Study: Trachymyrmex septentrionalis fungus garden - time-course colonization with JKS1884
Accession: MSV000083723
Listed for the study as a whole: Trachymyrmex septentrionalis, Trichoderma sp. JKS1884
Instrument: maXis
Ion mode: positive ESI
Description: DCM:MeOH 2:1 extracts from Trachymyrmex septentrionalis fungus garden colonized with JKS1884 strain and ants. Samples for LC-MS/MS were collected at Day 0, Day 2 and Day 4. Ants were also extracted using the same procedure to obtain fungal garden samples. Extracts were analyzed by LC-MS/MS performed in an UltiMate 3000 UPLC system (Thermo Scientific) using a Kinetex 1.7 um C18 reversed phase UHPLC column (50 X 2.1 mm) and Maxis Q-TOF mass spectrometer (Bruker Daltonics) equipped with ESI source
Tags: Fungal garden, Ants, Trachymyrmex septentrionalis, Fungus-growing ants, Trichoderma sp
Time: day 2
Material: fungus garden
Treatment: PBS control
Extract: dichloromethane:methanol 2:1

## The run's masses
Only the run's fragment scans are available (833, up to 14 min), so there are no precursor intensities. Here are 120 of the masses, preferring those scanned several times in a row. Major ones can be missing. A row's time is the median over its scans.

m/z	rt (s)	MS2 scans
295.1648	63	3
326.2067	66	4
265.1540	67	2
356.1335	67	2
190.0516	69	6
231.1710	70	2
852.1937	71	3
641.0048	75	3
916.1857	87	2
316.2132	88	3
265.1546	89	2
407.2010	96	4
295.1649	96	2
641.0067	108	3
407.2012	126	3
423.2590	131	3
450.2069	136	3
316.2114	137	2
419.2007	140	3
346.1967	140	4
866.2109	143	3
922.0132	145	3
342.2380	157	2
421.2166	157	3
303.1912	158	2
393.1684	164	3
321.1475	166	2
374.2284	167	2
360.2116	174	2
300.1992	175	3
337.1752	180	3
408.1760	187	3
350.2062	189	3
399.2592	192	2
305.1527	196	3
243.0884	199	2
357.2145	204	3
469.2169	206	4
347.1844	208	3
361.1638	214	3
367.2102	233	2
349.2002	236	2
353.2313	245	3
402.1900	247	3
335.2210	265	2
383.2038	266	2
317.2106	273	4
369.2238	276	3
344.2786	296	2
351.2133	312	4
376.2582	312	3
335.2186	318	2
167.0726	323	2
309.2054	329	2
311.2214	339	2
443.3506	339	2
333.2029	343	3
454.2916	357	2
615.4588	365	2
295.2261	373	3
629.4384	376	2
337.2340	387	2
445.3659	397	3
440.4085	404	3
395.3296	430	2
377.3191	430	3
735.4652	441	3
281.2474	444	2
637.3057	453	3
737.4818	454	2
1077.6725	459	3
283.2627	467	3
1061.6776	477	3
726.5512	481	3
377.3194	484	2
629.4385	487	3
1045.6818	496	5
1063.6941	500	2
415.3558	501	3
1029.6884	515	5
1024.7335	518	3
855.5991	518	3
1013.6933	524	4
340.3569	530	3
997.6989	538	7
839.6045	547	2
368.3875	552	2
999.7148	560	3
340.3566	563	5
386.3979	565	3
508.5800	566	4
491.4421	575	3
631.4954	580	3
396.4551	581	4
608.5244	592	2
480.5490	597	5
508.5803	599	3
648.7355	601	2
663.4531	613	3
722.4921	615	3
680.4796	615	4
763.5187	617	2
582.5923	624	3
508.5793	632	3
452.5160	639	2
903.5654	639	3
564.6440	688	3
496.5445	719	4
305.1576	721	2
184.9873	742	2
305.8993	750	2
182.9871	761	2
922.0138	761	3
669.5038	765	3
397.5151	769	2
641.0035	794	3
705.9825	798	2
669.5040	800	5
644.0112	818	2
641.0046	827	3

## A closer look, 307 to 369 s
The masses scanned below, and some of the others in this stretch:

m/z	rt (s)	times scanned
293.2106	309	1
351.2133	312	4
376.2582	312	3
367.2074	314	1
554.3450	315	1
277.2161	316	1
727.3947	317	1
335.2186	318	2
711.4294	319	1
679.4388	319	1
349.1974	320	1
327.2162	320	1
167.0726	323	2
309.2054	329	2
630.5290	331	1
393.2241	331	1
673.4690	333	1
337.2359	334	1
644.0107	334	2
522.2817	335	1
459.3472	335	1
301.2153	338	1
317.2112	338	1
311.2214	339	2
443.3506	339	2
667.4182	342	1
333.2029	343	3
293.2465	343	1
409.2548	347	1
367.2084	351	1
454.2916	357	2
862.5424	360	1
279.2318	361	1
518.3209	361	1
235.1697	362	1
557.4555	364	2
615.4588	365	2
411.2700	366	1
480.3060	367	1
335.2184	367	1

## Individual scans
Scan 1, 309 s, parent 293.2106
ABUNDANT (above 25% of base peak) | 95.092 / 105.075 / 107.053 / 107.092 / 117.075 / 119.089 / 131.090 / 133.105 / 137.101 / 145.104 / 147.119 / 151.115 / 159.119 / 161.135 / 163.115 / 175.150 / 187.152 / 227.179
Composition C18H29O3+; not identified further. Much of the strong signal is not assigned to this ion.

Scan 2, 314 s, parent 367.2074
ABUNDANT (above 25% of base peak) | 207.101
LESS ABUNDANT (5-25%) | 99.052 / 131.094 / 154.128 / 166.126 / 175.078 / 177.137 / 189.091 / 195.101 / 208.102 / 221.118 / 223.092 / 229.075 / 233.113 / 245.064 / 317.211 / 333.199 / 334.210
Ion formula probably C18H32NaO6+. This scan alone may not settle the call.
Peak assignments: 189.091 = C12H13O2+ | 195.101 = C9H16NaO3+ | 207.101 = C10H16NaO3+

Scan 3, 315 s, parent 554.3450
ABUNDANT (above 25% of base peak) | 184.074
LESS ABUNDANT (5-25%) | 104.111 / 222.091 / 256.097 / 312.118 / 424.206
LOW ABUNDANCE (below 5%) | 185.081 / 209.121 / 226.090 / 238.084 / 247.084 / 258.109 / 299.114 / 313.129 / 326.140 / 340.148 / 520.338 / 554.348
Ion C26H53NO9P+, likely [M+H]+ of C26H52NO9P; structure open. Class: Glycerophospholipids.
Peak assignments: 184.074 = C5H15NO4P+ | 185.081 = C9H13O4+ | 222.091 = C8H17NO4P+ | 326.140 = C12H25NO7P+ | 554.348 = C26H53NO9P+ (precursor)
Chance of each structure for C26H52NO9P [M+H]+: CC(=O)OC(COCCCCCCCCCCCCCCCC(=O)O)COP(=O)([O-])OCC[N+](C)(C)C: 0.24 | CCCCCCCCC1OC1CCCCCCCC(=O)OCC(COP(=O)([O-])OCC[N+](C)(C)C)OO (in silico): 0.05 | none of these: 0.71

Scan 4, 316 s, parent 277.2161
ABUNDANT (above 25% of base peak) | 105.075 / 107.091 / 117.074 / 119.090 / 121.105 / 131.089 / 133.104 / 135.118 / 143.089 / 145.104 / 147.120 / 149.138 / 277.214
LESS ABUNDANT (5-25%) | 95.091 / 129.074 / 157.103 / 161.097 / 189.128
Composition C18H29O2+; not identified further. Another ion of the same compound would help confirm this. Much of the strong signal is not assigned to this ion.

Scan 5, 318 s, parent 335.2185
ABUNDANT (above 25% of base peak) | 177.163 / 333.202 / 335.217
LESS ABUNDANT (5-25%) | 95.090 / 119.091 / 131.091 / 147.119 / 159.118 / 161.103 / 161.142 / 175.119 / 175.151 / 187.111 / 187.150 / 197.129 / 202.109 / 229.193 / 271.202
Small ions: 161.142 C6H17N4O+, 159.118 C12H15+, 147.119 C11H15+.

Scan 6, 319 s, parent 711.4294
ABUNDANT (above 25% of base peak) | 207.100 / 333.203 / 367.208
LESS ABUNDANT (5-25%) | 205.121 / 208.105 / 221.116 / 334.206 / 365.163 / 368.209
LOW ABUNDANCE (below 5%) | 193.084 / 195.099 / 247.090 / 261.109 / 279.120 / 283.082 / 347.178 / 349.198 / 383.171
Ion formula probably C36H64NaO12+.
Peak assignments: 205.121 = C11H18NaO2+ | 207.100 = C10H16NaO3+ | 221.116 = C11H18NaO3+ | 279.120 = C22H15+ | 365.163 = C19H25O7+ | 367.208 = C27H27O+

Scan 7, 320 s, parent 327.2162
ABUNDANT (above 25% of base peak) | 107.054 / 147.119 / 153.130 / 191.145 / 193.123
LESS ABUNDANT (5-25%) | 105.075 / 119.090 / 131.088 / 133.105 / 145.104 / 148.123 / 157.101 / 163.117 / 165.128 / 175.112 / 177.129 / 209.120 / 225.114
Ion formula probably C18H31O5+. Another ion of the same compound would help confirm this. Much of the strong signal is not assigned to this ion.

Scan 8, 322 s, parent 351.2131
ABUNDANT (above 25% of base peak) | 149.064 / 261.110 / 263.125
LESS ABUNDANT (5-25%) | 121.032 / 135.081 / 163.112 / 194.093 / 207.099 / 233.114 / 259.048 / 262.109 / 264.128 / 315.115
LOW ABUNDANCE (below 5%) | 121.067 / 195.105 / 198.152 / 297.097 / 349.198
Ion formula probably C18H32NaO5+. This scan alone may not settle the call. Much of the strong signal is not assigned to this ion.

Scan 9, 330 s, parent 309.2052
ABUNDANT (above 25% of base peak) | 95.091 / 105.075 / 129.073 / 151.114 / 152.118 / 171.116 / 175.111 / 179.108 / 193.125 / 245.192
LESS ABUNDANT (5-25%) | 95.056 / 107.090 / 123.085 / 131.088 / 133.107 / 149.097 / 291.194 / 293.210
Composition C18H29O4+; not identified further. This scan alone may not settle the call. Much of the strong signal is not assigned to this ion.

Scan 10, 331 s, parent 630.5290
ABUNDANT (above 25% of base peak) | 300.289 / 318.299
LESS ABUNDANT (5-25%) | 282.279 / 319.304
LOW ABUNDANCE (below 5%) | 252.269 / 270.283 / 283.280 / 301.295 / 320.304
Ion formula probably C36H72NO7+.

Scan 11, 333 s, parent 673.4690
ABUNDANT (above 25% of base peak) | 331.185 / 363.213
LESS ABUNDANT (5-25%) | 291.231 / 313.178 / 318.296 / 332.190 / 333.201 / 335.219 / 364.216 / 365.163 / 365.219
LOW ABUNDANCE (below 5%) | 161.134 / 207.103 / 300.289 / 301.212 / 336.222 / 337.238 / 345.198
Composition C40H65O8+; not identified further. This scan alone may not settle the call.

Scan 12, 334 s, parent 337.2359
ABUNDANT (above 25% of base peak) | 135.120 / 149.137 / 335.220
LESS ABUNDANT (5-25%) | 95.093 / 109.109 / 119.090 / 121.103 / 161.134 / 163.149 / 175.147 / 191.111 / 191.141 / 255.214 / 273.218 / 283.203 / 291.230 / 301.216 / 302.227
Composition C20H33O4+; not identified further. This scan alone may not settle the call.

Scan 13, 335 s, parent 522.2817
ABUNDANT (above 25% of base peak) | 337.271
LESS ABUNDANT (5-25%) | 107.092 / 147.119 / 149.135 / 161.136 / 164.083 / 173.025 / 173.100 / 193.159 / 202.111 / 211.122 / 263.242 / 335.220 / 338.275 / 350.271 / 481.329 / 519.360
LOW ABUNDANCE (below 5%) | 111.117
Ion formula probably C24H45NO9P+. This scan alone may not settle the call.

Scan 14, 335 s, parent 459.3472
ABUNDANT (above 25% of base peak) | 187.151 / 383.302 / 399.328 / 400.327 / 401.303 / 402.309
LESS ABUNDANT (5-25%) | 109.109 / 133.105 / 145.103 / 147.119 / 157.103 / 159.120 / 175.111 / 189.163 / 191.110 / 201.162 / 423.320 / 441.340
Mass differences fit H2O to 441.340, C2H4O2 to 399.328. Small ions: 145.103 C11H13+.

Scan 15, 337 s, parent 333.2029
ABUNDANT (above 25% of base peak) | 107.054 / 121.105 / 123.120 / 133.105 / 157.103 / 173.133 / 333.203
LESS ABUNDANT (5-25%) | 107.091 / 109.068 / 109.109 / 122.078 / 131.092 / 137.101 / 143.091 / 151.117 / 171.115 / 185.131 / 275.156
Small ions: 157.103 C12H13+.

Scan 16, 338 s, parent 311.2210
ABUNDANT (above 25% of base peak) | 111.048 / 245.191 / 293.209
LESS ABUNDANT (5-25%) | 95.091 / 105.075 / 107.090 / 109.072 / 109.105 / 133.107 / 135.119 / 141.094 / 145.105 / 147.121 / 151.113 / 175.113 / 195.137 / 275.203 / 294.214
Ion C18H31O4+, likely [M+H]+ of C18H30O4; structure open. Much of the strong signal is not assigned to this ion.

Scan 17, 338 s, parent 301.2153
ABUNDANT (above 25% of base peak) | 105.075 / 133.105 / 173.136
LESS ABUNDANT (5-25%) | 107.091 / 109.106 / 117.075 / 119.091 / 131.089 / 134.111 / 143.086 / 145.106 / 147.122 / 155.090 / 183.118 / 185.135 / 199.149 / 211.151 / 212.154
Composition C20H29O2+; not identified further. Much of the strong signal is not assigned to this ion.

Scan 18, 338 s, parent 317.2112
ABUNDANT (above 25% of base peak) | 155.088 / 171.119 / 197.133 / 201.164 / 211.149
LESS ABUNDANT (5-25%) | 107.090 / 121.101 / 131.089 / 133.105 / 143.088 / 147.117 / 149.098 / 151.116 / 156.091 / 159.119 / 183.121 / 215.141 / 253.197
Mass differences fit CH2O2 + H2O to 253.197. Small ions: 149.098 C10H13O+, 147.117 C11H15+, 121.101 C9H13+.

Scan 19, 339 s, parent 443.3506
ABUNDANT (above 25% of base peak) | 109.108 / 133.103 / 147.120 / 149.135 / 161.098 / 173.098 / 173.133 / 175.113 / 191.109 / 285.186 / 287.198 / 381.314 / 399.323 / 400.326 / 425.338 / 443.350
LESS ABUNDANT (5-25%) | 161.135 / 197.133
Small ions: 173.133 C13H17+, 133.103 C10H13+.

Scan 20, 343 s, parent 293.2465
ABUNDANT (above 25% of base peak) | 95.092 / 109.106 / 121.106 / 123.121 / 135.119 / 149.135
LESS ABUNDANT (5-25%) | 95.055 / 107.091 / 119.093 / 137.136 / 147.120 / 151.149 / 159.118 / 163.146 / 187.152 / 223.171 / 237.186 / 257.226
Composition C19H33O2+; not identified further. This scan alone may not settle the call. Much of the strong signal is not assigned to this ion.

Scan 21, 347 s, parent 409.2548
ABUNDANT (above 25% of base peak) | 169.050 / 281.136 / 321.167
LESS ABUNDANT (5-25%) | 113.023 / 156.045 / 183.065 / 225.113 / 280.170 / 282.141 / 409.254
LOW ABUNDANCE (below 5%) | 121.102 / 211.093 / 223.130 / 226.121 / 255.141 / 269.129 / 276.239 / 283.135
Unknown.

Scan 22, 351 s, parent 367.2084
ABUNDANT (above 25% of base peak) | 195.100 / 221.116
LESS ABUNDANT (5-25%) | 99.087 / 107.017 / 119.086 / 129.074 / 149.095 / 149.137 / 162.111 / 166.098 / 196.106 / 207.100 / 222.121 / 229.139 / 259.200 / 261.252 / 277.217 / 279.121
Ion formula probably C18H32NaO6+.
Peak assignments: 119.086 = C9H11+ | 149.095 = C8H14NaO+ | 195.100 = C9H16NaO3+ | 207.100 = C10H16NaO3+ | 221.116 = C11H18NaO3+ | 279.121 = C13H20NaO5+

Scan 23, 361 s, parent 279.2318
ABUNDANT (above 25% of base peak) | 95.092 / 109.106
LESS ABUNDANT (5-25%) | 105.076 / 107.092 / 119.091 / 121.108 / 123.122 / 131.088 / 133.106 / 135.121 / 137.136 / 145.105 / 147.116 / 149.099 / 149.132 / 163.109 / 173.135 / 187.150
Composition C18H31O2+; not identified further. This scan alone may not settle the call. Much of the strong signal is not assigned to this ion.

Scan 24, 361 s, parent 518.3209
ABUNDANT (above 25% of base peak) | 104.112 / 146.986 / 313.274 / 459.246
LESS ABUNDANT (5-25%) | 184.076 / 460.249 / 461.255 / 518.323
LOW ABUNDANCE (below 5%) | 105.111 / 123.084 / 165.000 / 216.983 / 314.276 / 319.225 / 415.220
Composition C24H50NNaO7P+; not identified further.

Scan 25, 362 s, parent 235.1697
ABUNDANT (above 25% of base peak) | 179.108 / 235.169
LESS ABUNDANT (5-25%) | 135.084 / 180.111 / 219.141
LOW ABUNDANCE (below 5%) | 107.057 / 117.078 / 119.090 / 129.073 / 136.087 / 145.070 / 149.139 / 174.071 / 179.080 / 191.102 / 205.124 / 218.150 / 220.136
Ion formula probably C15H23O2+. This spectrum alone may not be enough to confirm it.
Peak assignments: 179.108 = C11H15O2+ | 235.169 = C15H23O2+ (precursor)
Chance of each structure for C15H22O2 [M+H]+: 3,5-Ditert-butyl-4-hydroxybenzaldehyde, CC(C)(C)c1cc(C=O)cc(C(C)(C)C)c1O: 0.39 | 3,5-Di-tert-butylsalicylaldehyde, CC(C)(C)c1cc(C=O)c(O)c(C(C)(C)C)c1: 0.09 | none of these: 0.52

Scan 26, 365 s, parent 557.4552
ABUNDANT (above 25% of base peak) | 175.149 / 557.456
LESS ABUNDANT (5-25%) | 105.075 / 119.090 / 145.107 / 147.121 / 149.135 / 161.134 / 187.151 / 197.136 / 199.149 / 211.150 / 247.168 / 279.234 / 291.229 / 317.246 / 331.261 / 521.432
Composition C36H61O4+; not identified further.

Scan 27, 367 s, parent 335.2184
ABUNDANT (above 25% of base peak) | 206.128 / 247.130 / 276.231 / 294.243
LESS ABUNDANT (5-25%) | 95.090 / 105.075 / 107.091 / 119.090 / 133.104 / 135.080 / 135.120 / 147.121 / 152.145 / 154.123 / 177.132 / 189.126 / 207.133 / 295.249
Ion formula probably C18H32NaO4+. This scan alone may not settle the call. Much of the strong signal is not assigned to this ion.

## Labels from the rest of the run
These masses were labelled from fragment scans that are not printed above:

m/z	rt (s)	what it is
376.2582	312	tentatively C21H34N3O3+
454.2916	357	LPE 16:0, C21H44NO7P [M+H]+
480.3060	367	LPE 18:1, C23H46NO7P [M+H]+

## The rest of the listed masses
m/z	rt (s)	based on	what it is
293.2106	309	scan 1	probably C18H29O3+ (the spectrum may be mixed)
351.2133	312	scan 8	tentatively C18H32NaO5+ (the spectrum may be mixed)
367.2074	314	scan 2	tentatively C18H32NaO6+
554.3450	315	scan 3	probably C26H52NO9P [M+H]+
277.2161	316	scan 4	probably C18H29O2+ (the spectrum may be mixed)
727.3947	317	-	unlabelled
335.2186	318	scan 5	unlabelled
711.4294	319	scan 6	tentatively C36H64NaO12+
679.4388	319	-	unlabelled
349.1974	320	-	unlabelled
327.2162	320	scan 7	tentatively C18H31O5+ (the spectrum may be mixed)
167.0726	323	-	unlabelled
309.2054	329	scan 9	probably C18H29O4+ (the spectrum may be mixed)
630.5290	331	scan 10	tentatively C36H72NO7+
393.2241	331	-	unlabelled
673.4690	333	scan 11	probably C40H65O8+
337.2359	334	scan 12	probably C20H33O4+
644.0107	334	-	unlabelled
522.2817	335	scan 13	tentatively C24H45NO9P+
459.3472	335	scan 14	unlabelled
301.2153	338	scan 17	probably C20H29O2+ (the spectrum may be mixed)
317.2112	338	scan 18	unlabelled
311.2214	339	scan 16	probably C18H30O4 [M+H]+ (the spectrum may be mixed)
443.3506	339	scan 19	unlabelled
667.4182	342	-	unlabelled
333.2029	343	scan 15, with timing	probably [M+Na]+ of the molecule that gives 311.2214 (C18H30O4)
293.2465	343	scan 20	probably C19H33O2+ (the spectrum may be mixed)
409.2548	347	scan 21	unlabelled
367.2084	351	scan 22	tentatively C18H32NaO6+
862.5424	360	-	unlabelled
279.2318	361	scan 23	probably C18H31O2+ (the spectrum may be mixed)
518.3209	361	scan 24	probably C24H50NNaO7P+
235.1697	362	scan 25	tentatively C15H23O2+
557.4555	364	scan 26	probably C36H61O4+
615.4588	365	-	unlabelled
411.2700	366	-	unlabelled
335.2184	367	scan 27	tentatively C18H32NaO4+ (the spectrum may be mixed)

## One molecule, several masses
- At 339 s, 2 masses probably come from one molecule, C18H30O4: 311.2214 [M+H]+ and 333.2029 [M+Na]+.